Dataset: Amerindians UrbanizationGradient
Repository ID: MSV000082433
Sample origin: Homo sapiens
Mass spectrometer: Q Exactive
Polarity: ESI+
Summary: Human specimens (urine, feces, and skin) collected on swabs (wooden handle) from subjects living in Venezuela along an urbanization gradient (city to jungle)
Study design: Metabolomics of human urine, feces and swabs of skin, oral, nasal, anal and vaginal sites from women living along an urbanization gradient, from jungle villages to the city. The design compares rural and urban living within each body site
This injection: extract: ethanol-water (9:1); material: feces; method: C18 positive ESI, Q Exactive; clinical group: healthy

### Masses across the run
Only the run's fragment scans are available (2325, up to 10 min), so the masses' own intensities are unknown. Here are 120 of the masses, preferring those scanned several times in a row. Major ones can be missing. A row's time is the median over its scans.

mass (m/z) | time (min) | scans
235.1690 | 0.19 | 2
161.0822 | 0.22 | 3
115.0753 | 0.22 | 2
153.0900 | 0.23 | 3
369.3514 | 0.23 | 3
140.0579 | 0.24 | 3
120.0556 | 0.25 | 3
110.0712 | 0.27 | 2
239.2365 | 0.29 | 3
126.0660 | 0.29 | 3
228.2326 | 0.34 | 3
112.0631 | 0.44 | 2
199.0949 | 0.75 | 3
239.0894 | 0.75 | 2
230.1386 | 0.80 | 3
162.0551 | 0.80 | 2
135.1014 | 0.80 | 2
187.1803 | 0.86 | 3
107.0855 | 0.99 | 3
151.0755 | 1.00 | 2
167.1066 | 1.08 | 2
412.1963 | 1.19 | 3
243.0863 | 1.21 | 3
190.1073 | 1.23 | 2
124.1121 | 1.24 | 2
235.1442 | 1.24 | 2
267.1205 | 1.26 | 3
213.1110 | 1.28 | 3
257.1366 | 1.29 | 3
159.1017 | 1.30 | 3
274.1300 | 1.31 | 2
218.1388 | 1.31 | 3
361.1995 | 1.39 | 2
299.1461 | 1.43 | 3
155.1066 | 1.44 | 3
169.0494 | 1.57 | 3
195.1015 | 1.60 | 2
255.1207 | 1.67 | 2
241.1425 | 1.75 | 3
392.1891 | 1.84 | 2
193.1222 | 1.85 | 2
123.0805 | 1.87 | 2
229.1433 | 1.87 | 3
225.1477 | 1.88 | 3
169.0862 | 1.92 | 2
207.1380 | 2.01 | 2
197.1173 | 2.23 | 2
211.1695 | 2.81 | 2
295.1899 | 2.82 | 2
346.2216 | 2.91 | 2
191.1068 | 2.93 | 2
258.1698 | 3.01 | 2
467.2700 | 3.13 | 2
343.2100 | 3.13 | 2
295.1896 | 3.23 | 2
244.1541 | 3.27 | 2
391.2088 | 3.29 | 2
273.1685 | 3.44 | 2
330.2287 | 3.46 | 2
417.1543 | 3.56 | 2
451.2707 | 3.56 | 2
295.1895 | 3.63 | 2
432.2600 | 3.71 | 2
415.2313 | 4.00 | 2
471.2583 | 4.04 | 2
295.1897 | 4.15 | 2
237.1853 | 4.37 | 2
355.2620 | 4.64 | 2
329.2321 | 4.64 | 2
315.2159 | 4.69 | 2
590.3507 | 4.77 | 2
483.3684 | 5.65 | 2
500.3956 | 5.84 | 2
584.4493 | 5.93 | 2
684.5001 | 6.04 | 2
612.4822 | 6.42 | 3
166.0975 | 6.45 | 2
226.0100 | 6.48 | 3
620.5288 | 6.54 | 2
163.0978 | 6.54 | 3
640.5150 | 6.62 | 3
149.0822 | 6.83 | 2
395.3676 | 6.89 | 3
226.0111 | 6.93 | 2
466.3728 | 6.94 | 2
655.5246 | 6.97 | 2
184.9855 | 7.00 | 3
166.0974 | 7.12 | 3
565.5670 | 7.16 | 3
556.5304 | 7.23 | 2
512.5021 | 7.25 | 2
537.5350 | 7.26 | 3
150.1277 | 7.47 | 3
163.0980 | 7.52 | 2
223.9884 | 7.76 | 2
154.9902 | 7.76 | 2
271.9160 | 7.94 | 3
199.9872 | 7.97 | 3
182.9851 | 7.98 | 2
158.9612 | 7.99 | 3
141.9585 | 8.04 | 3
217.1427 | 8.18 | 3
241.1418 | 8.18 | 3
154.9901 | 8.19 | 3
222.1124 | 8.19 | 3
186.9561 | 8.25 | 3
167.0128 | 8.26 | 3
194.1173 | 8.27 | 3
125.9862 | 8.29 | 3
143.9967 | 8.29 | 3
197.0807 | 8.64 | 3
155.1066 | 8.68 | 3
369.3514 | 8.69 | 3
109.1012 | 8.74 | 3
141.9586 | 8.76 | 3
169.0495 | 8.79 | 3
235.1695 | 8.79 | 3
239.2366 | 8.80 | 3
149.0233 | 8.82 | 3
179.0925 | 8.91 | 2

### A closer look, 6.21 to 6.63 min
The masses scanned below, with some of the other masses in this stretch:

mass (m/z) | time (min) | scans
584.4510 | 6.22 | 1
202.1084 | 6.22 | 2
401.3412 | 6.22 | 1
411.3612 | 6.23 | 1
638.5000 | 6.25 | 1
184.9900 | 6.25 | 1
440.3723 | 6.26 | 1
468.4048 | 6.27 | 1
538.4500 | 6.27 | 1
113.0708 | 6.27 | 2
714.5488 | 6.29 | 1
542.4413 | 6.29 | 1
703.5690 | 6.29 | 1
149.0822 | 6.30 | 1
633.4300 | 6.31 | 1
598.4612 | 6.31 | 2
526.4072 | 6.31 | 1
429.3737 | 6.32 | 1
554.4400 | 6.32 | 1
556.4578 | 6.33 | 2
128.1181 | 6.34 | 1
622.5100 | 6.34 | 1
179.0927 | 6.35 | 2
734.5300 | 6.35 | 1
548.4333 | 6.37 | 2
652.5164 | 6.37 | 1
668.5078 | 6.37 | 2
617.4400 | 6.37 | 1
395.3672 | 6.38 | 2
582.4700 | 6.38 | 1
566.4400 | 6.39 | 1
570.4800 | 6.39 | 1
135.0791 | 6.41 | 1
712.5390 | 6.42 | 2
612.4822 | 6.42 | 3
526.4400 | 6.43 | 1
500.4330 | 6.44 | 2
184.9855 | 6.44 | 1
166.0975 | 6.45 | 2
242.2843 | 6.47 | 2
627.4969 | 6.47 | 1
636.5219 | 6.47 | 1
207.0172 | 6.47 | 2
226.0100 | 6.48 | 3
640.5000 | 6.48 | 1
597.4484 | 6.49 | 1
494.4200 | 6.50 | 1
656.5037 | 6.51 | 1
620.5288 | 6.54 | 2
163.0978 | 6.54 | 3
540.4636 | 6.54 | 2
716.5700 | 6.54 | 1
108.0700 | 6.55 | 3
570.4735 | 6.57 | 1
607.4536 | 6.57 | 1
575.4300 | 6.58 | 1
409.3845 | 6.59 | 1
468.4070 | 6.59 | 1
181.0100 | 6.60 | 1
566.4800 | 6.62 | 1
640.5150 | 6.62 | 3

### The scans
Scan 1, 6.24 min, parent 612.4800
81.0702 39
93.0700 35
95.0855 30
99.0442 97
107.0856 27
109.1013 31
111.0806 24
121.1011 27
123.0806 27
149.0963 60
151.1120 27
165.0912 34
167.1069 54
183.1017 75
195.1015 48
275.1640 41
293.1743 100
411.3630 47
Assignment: Best ion formula, uncertain: C35H66NO7+.
Annotated peaks: 81.0702 C6H9+; 93.0700 C7H9+; 95.0855 C7H11+; 99.0442 C5H7O2+; 107.0856 C8H11+; 109.1013 C8H13+; 111.0806 C7H11O+; 151.1120 C10H15O+; 165.0912 C10H13O2+; 167.1069 C10H15O2+; 183.1017 C10H15O3+; 195.1015 C11H15O3+; 275.1640 C17H23O3+; 293.1743 C17H25O4+

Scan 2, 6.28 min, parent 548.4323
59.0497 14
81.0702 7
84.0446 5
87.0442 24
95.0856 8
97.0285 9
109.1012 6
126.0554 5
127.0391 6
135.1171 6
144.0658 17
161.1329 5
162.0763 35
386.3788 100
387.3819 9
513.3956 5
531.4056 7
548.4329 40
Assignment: Best ion formula, uncertain: C33H58NO5+.
Annotated peaks: 59.0497 C3H7O+; 81.0702 C6H9+; 84.0446 C4H6NO+; 87.0442 C4H7O2+; 95.0856 C7H11+; 97.0285 C5H5O2+; 109.1012 C8H13+; 126.0554 C6H8NO2+; 127.0391 C6H7O3+; 135.1171 C10H15+; 144.0658 C6H10NO3+; 161.1329 C12H17+; 162.0763 C6H12NO4+; 386.3788 C27H48N+ (loss of C6H10O5); 513.3956 C33H53O4+ (loss of H2O + NH3); 531.4056 C33H55O5+ (loss of NH3); 548.4329 precursor

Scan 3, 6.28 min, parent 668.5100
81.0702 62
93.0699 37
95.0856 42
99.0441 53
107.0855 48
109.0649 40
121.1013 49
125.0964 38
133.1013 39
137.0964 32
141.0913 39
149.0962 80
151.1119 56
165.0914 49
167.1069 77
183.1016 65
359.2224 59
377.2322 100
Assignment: Likely formula C38H66O8 ([M+NH4]+, ion C38H70NO8+).
Annotated peaks: 81.0702 C6H9+; 93.0699 C7H9+; 95.0856 C7H11+; 99.0441 C5H7O2+; 107.0855 C8H11+; 109.0649 C7H9O+; 137.0964 C9H13O+; 141.0913 C8H13O2+; 151.1119 C10H15O+; 165.0914 C10H13O2+; 167.1069 C10H15O2+; 183.1016 C10H15O3+; 359.2224 C22H31O4+

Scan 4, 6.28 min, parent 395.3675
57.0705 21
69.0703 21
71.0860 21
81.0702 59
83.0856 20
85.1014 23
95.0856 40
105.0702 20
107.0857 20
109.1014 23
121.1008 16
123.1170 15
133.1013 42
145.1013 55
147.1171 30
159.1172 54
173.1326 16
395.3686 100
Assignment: Likely formula C29H50O2 ([M+H-2H2O]+, ion C29H47+).
Annotated peaks: 57.0705 C4H9+; 69.0703 C5H9+; 71.0860 C5H11+; 81.0702 C6H9+; 83.0856 C6H11+; 85.1014 C6H13+; 95.0856 C7H11+; 105.0702 C8H9+; 107.0857 C8H11+; 109.1014 C8H13+; 123.1170 C9H15+; 145.1013 C11H13+; 147.1171 C11H15+; 159.1172 C12H15+; 173.1326 C13H17+; 395.3686 precursor

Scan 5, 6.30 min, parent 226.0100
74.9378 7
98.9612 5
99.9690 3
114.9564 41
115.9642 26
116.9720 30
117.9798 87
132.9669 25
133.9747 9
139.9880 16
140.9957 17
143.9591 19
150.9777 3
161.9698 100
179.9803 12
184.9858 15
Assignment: Reads as inorganic or metal-containing ion.

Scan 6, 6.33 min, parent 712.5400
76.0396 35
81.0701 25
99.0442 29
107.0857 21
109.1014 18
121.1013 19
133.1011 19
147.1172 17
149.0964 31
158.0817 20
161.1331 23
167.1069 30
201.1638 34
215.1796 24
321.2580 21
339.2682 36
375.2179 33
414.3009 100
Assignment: Low-mass fragments fit 161.1331 C12H17+, 158.0817 C7H12NO3+, 147.1172 C11H15+, 109.1014 C8H13+, 107.0857 C8H11+, 99.0442 C5H7O2+, 81.0701 C6H9+, 76.0396 C2H6NO2+. Formula: undetermined. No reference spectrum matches.

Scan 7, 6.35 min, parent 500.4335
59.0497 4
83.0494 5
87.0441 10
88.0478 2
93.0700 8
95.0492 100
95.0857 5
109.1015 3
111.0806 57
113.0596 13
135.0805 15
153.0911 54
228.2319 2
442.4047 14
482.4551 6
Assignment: Low-mass fragments fit 111.0806 C7H11O+, 95.0857 C7H11+, 95.0492 C6H7O+, 93.0700 C7H9+, 87.0441 C4H7O2+. Tentative formulas, best first: C29H58NO5+ 0.37. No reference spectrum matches.

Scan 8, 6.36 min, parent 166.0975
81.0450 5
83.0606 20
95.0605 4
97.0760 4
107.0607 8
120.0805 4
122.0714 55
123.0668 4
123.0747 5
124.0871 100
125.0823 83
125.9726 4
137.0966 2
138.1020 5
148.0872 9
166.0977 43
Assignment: Likely formula C8H11N3O ([M+H]+, ion C8H12N3O+).
Annotated peaks: 81.0450 C4H5N2+ (loss of C4H7NO); 83.0606 C4H7N2+ (loss of C4H5NO); 107.0607 C6H7N2+ (loss of C2H5NO); 122.0714 C6H8N3+ (loss of C2H4O); 124.0871 C6H10N3+ (loss of C2H2O); 138.1020 C7H12N3+ (loss of CO); 148.0872 C8H10N3+ (loss of H2O); 166.0977 precursor
Ranked candidates for C8H11N3O [M+H]+: N-[(2-methylpyrimidin-4-yl)methyl]acetamide, CC(=O)NCc1ccnc(C)n1 0.05; CC(=O)Cc1cnc(C)nc1N (in silico) 0.05; Cc1ncc(CCC=O)c(N)n1 (in silico) 0.03; other 0.87

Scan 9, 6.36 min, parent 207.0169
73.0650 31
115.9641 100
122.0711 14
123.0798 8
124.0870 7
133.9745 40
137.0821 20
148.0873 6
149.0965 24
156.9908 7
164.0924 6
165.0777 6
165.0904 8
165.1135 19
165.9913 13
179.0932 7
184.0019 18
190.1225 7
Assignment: Reads as inorganic or metal-containing ion. A better scan would help confirm this.

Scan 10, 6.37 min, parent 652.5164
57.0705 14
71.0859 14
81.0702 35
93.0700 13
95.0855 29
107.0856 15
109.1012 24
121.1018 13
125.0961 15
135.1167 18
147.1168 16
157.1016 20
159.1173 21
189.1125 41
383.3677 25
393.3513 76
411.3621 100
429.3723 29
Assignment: Best ion formula, uncertain: C38H70NO7+. A better scan would help confirm this.
Annotated peaks: 57.0705 C4H9+; 71.0859 C5H11+; 81.0702 C6H9+; 93.0700 C7H9+; 95.0855 C7H11+; 107.0856 C8H11+; 109.1012 C8H13+; 135.1167 C10H15+; 147.1168 C11H15+; 157.1016 C12H13+; 159.1173 C12H15+; 189.1125 C9H17O4+; 383.3677 C28H47+; 429.3723 C29H49O2+

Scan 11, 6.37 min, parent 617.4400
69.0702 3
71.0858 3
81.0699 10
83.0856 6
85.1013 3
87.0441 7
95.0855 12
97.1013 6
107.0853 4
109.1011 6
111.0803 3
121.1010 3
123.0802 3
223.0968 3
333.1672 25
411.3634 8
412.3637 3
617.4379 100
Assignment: Best ion formula, uncertain: C35H62NaO7+. A better scan would help confirm this.
Annotated peaks: 69.0702 C5H9+; 71.0858 C5H11+; 81.0699 C6H9+; 83.0856 C6H11+; 85.1013 C6H13+; 87.0441 C4H7O2+; 95.0855 C7H11+; 97.1013 C7H13+; 107.0853 C8H11+; 109.1011 C8H13+; 111.0803 C7H11O+; 223.0968 C12H15O4+; 333.1672 C17H26NaO5+; 411.3634 C29H47O+; 617.4379 precursor

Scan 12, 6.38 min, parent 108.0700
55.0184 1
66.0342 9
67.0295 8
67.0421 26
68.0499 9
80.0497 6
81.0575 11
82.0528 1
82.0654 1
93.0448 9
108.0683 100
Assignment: Low-mass fragments fit 93.0448 C5H5N2+, 80.0497 C5H6N+, 68.0499 C4H6N+, 67.0295 C3H3N2+, 66.0342 C4H4N+. Formula: undetermined. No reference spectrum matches.

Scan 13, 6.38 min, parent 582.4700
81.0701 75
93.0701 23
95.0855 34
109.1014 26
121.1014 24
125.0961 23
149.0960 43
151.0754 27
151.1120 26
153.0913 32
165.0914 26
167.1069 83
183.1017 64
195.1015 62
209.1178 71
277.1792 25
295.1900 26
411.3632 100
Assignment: Low-mass fragments fit 151.1120 C10H15O+, 109.1014 C8H13+, 95.0855 C7H11+, 93.0701 C7H9+, 81.0701 C6H9+. Tentative formulas, best first: C34H64NO6+ 0.20. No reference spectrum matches.

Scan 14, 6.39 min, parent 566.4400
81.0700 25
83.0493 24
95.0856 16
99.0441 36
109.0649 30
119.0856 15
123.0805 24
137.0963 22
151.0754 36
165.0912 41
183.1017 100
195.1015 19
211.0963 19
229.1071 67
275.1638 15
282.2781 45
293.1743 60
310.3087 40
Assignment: Tentative formulas, best first: C33H60NO6+ 0.57. The first would be C33H56O6 as [M+NH4]+. Under C33H60NO6+: fragments: 293.1743 C17H25O4+, 282.2781 C18H36NO+, 275.1638 C17H23O3+, 229.1071 C11H17O5+, 211.0963 C11H15O4+, 195.1015 C11H15O3+, 183.1017 C10H15O3+, 165.0912 C10H13O2+, 151.0754 C9H11O2+, 137.0963 C9H13O+, 119.0856 C9H11+, 109.0649 C7H9O+, 99.0441 C5H7O2+, 95.0856 C7H11+, 83.0493 C5H7O+, 81.0700 C6H9+. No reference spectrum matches.

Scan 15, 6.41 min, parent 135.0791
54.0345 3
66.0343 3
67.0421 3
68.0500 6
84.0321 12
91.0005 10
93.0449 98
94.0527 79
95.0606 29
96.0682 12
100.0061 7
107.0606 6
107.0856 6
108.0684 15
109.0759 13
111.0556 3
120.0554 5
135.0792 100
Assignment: Mass differences fit HCN to 108.0684. Low-mass fragments fit 107.0856 C8H11+, 107.0606 C6H7N2+, 95.0606 C5H7N2+, 93.0449 C5H5N2+, 68.0500 C4H6N+. Formula: undetermined. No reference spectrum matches.

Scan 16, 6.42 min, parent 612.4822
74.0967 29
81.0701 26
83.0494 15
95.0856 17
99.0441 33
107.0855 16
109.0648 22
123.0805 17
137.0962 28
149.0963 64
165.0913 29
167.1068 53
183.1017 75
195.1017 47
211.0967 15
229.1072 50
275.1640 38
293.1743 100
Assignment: Best ion formula, uncertain: C35H66NO7+.
Annotated peaks: 81.0701 C6H9+; 83.0494 C5H7O+; 95.0856 C7H11+; 99.0441 C5H7O2+; 107.0855 C8H11+; 109.0648 C7H9O+; 137.0962 C9H13O+; 165.0913 C10H13O2+; 167.1068 C10H15O2+; 183.1017 C10H15O3+; 195.1017 C11H15O3+; 211.0967 C11H15O4+; 229.1072 C11H17O5+; 275.1640 C17H23O3+; 293.1743 C17H25O4+

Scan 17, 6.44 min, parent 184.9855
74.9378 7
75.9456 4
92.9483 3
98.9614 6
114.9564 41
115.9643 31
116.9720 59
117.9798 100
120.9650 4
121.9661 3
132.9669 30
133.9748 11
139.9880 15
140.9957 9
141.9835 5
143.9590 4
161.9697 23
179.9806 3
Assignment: Reads as inorganic or metal-containing ion.

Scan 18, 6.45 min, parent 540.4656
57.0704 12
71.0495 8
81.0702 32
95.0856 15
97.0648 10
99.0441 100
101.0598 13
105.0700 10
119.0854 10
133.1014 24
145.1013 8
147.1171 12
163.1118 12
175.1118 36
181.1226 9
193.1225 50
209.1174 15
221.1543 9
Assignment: Best ion formula, uncertain: C32H62NO5+. Another ion of the same compound would help confirm this.
Annotated peaks: 57.0704 C4H9+; 71.0495 C4H7O+; 81.0702 C6H9+; 95.0856 C7H11+; 97.0648 C6H9O+; 99.0441 C5H7O2+; 101.0598 C5H9O2+; 105.0700 C8H9+; 119.0854 C9H11+; 145.1013 C11H13+; 147.1171 C11H15+; 163.1118 C11H15O+; 175.1118 C12H15O+; 181.1226 C11H17O2+; 193.1225 C12H17O2+; 209.1174 C12H17O3+; 221.1543 C14H21O2+

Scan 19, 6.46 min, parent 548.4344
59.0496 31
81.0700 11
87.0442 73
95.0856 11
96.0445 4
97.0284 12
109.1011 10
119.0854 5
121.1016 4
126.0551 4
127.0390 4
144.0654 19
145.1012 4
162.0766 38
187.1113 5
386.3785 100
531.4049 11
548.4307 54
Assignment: Best ion formula, uncertain: C33H58NO5+.
Annotated peaks: 59.0496 C3H7O+; 81.0700 C6H9+; 87.0442 C4H7O2+; 95.0856 C7H11+; 97.0284 C5H5O2+; 109.1011 C8H13+; 119.0854 C9H11+; 127.0390 C6H7O3+; 144.0654 C6H10NO3+; 145.1012 C11H13+; 162.0766 C6H12NO4+; 187.1113 C13H15O+; 386.3785 C27H48N+ (loss of C6H10O5); 531.4049 C33H55O5+ (loss of NH3); 548.4307 precursor

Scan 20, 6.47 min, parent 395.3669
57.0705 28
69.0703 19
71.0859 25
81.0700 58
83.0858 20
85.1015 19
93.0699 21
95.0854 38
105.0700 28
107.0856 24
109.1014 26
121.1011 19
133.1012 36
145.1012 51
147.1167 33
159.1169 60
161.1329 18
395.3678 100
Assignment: Likely formula C29H50O2 ([M+H-2H2O]+, ion C29H47+).
Annotated peaks: 57.0705 C4H9+; 69.0703 C5H9+; 71.0859 C5H11+; 81.0700 C6H9+; 83.0858 C6H11+; 85.1015 C6H13+; 93.0699 C7H9+; 95.0854 C7H11+; 105.0700 C8H9+; 107.0856 C8H11+; 109.1014 C8H13+; 145.1012 C11H13+; 147.1167 C11H15+; 159.1169 C12H15+; 161.1329 C12H17+; 395.3678 precursor

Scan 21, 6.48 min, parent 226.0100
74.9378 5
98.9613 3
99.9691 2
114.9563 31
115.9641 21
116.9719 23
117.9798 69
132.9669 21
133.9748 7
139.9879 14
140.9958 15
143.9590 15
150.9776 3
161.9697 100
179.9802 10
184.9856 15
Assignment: Reads as inorganic or metal-containing ion.

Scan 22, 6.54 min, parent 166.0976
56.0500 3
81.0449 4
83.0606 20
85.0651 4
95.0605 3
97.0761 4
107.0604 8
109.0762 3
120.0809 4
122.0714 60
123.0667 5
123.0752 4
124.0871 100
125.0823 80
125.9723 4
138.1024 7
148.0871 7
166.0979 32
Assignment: Likely formula C8H11N3O ([M+H]+, ion C8H12N3O+).
Annotated peaks: 81.0449 C4H5N2+ (loss of C4H7NO); 83.0606 C4H7N2+ (loss of C4H5NO); 85.0651 C5H9O+ (loss of C3H3N3); 107.0604 C6H7N2+ (loss of C2H5NO); 122.0714 C6H8N3+ (loss of C2H4O); 124.0871 C6H10N3+ (loss of C2H2O); 138.1024 C7H12N3+ (loss of CO); 148.0871 C8H10N3+ (loss of H2O); 166.0979 precursor
Ranked candidates for C8H11N3O [M+H]+: N-[(2-methylpyrimidin-4-yl)methyl]acetamide, CC(=O)NCc1ccnc(C)n1 0.05; CC(=O)Cc1cnc(C)nc1N (in silico) 0.05; Cc1ncc(CCC=O)c(N)n1 (in silico) 0.03; other 0.87

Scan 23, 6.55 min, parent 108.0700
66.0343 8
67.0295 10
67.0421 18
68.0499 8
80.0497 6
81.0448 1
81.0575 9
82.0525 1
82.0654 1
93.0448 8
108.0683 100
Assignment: Low-mass fragments fit 93.0448 C5H5N2+, 81.0448 C4H5N2+, 80.0497 C5H6N+, 68.0499 C4H6N+, 67.0295 C3H3N2+, 66.0343 C4H4N+. Formula: undetermined. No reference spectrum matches.

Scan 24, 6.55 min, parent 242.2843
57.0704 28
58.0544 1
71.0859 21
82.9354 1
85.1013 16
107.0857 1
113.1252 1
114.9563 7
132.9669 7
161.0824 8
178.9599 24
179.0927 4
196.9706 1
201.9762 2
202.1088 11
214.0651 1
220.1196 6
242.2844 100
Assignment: Composition C16H36N+; not identified further.

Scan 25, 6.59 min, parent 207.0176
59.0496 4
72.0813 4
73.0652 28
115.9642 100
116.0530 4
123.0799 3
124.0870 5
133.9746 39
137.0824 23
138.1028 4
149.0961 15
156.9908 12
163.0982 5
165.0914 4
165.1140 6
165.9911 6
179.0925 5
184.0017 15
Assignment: Reads as inorganic or metal-containing ion. A better scan would help confirm this.

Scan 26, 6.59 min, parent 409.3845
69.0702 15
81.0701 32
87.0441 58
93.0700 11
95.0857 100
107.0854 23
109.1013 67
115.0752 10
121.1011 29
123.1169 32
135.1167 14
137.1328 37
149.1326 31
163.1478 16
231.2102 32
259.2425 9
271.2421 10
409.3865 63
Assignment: Low-mass fragments fit 163.1478 C12H19+, 149.1326 C11H17+, 137.1328 C10H17+, 135.1167 C10H15+, 123.1169 C9H15+, 109.1013 C8H13+, 107.0854 C8H11+, 95.0857 C7H11+, 93.0700 C7H9+, 87.0441 C4H7O2+, 81.0701 C6H9+, 69.0702 C5H9+. Formula: undetermined. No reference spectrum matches.

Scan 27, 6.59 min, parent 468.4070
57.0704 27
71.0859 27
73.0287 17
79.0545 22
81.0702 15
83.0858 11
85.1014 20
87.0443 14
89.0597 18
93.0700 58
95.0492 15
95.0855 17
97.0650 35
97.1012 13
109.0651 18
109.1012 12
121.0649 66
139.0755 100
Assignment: Low-mass fragments fit 109.1012 C8H13+, 109.0651 C7H9O+, 97.1012 C7H13+, 97.0650 C6H9O+, 95.0855 C7H11+, 95.0492 C6H7O+, 93.0700 C7H9+, 89.0597 C4H9O2+, 87.0443 C4H7O2+, 85.1014 C6H13+, 83.0858 C6H11+, 81.0702 C6H9+, 79.0545 C6H7+, 73.0287 C3H5O2+, 71.0859 C5H11+, 57.0704 C4H9+. Possible markers: 89.0597 (polyethylene glycol unit). Formula: undetermined. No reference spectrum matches.

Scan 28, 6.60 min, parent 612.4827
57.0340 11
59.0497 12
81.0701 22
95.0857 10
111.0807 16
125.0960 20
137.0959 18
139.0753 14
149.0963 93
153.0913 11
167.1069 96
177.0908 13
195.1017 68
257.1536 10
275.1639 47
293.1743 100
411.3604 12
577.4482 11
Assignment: Best ion formula, uncertain: C35H66NO7+.
Annotated peaks: 57.0340 C3H5O+; 59.0497 C3H7O+; 81.0701 C6H9+; 95.0857 C7H11+; 111.0807 C7H11O+; 137.0959 C9H13O+; 139.0753 C8H11O2+; 153.0913 C9H13O2+; 167.1069 C10H15O2+; 177.0908 C11H13O2+; 195.1017 C11H15O3+; 257.1536 C17H21O2+; 275.1639 C17H23O3+; 293.1743 C17H25O4+; 577.4482 C35H61O6+ (loss of H2O + NH3)

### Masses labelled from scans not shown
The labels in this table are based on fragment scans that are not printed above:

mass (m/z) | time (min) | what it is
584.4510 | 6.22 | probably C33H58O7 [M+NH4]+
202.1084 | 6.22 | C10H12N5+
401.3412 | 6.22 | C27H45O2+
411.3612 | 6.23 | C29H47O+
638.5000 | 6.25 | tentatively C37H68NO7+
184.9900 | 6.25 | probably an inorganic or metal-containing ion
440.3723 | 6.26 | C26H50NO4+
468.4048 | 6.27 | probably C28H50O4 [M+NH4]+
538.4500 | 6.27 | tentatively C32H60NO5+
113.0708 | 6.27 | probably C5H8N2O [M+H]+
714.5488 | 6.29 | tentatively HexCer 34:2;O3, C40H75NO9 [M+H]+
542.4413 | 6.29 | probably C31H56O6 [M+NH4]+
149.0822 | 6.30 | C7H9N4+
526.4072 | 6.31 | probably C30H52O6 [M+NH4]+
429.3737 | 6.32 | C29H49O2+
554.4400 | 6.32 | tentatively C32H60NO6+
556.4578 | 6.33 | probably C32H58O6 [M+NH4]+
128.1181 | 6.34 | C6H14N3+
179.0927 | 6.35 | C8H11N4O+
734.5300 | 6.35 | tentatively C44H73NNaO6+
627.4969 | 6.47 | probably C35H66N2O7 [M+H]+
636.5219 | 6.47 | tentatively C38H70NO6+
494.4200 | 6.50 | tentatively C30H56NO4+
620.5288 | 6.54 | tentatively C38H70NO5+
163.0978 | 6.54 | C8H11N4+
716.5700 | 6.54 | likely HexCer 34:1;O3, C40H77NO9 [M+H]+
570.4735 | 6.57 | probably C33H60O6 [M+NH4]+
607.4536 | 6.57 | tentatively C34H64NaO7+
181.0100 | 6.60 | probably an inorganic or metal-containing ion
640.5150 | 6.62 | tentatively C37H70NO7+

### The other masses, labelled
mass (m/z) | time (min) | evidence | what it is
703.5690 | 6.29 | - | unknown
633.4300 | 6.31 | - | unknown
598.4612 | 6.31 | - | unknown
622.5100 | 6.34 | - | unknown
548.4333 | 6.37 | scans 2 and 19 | tentatively C33H58NO5+
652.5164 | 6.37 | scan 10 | tentatively C38H70NO7+
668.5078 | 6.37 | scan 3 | probably C38H66O8 [M+NH4]+
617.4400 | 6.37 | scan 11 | tentatively C35H62NaO7+
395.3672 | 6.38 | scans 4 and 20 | probably C29H50O2 [M+H-2H2O]+
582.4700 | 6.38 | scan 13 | unknown
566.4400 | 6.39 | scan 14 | unknown
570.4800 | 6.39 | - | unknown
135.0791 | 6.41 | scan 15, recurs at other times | unknown (perhaps background, or a peak's tail)
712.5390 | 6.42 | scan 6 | unknown
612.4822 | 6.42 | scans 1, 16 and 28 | tentatively C35H66NO7+
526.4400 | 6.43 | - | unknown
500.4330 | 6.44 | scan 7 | unknown
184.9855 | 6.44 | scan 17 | probably an inorganic or metal-containing ion
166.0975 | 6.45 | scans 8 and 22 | probably C8H11N3O [M+H]+
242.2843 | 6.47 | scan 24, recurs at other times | probably C16H36N+ (perhaps background, or a peak's tail)
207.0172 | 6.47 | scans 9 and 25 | probably an inorganic or metal-containing ion
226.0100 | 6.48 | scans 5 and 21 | probably an inorganic or metal-containing ion
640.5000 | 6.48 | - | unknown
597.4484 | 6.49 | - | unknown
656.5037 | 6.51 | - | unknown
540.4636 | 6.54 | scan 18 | tentatively C32H62NO5+
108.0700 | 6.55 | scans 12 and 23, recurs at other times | unknown (perhaps background, or a peak's tail)
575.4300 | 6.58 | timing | probably [M+Na]+ of the molecule that gives 570.4735 (C33H60O6)
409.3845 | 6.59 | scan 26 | unknown
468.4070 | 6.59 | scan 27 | unknown
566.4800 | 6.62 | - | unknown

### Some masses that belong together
- At 6.57 min, 2 masses probably come from one molecule, C33H60O6: 570.4735 [M+NH4]+ and 575.4300 [M+Na]+.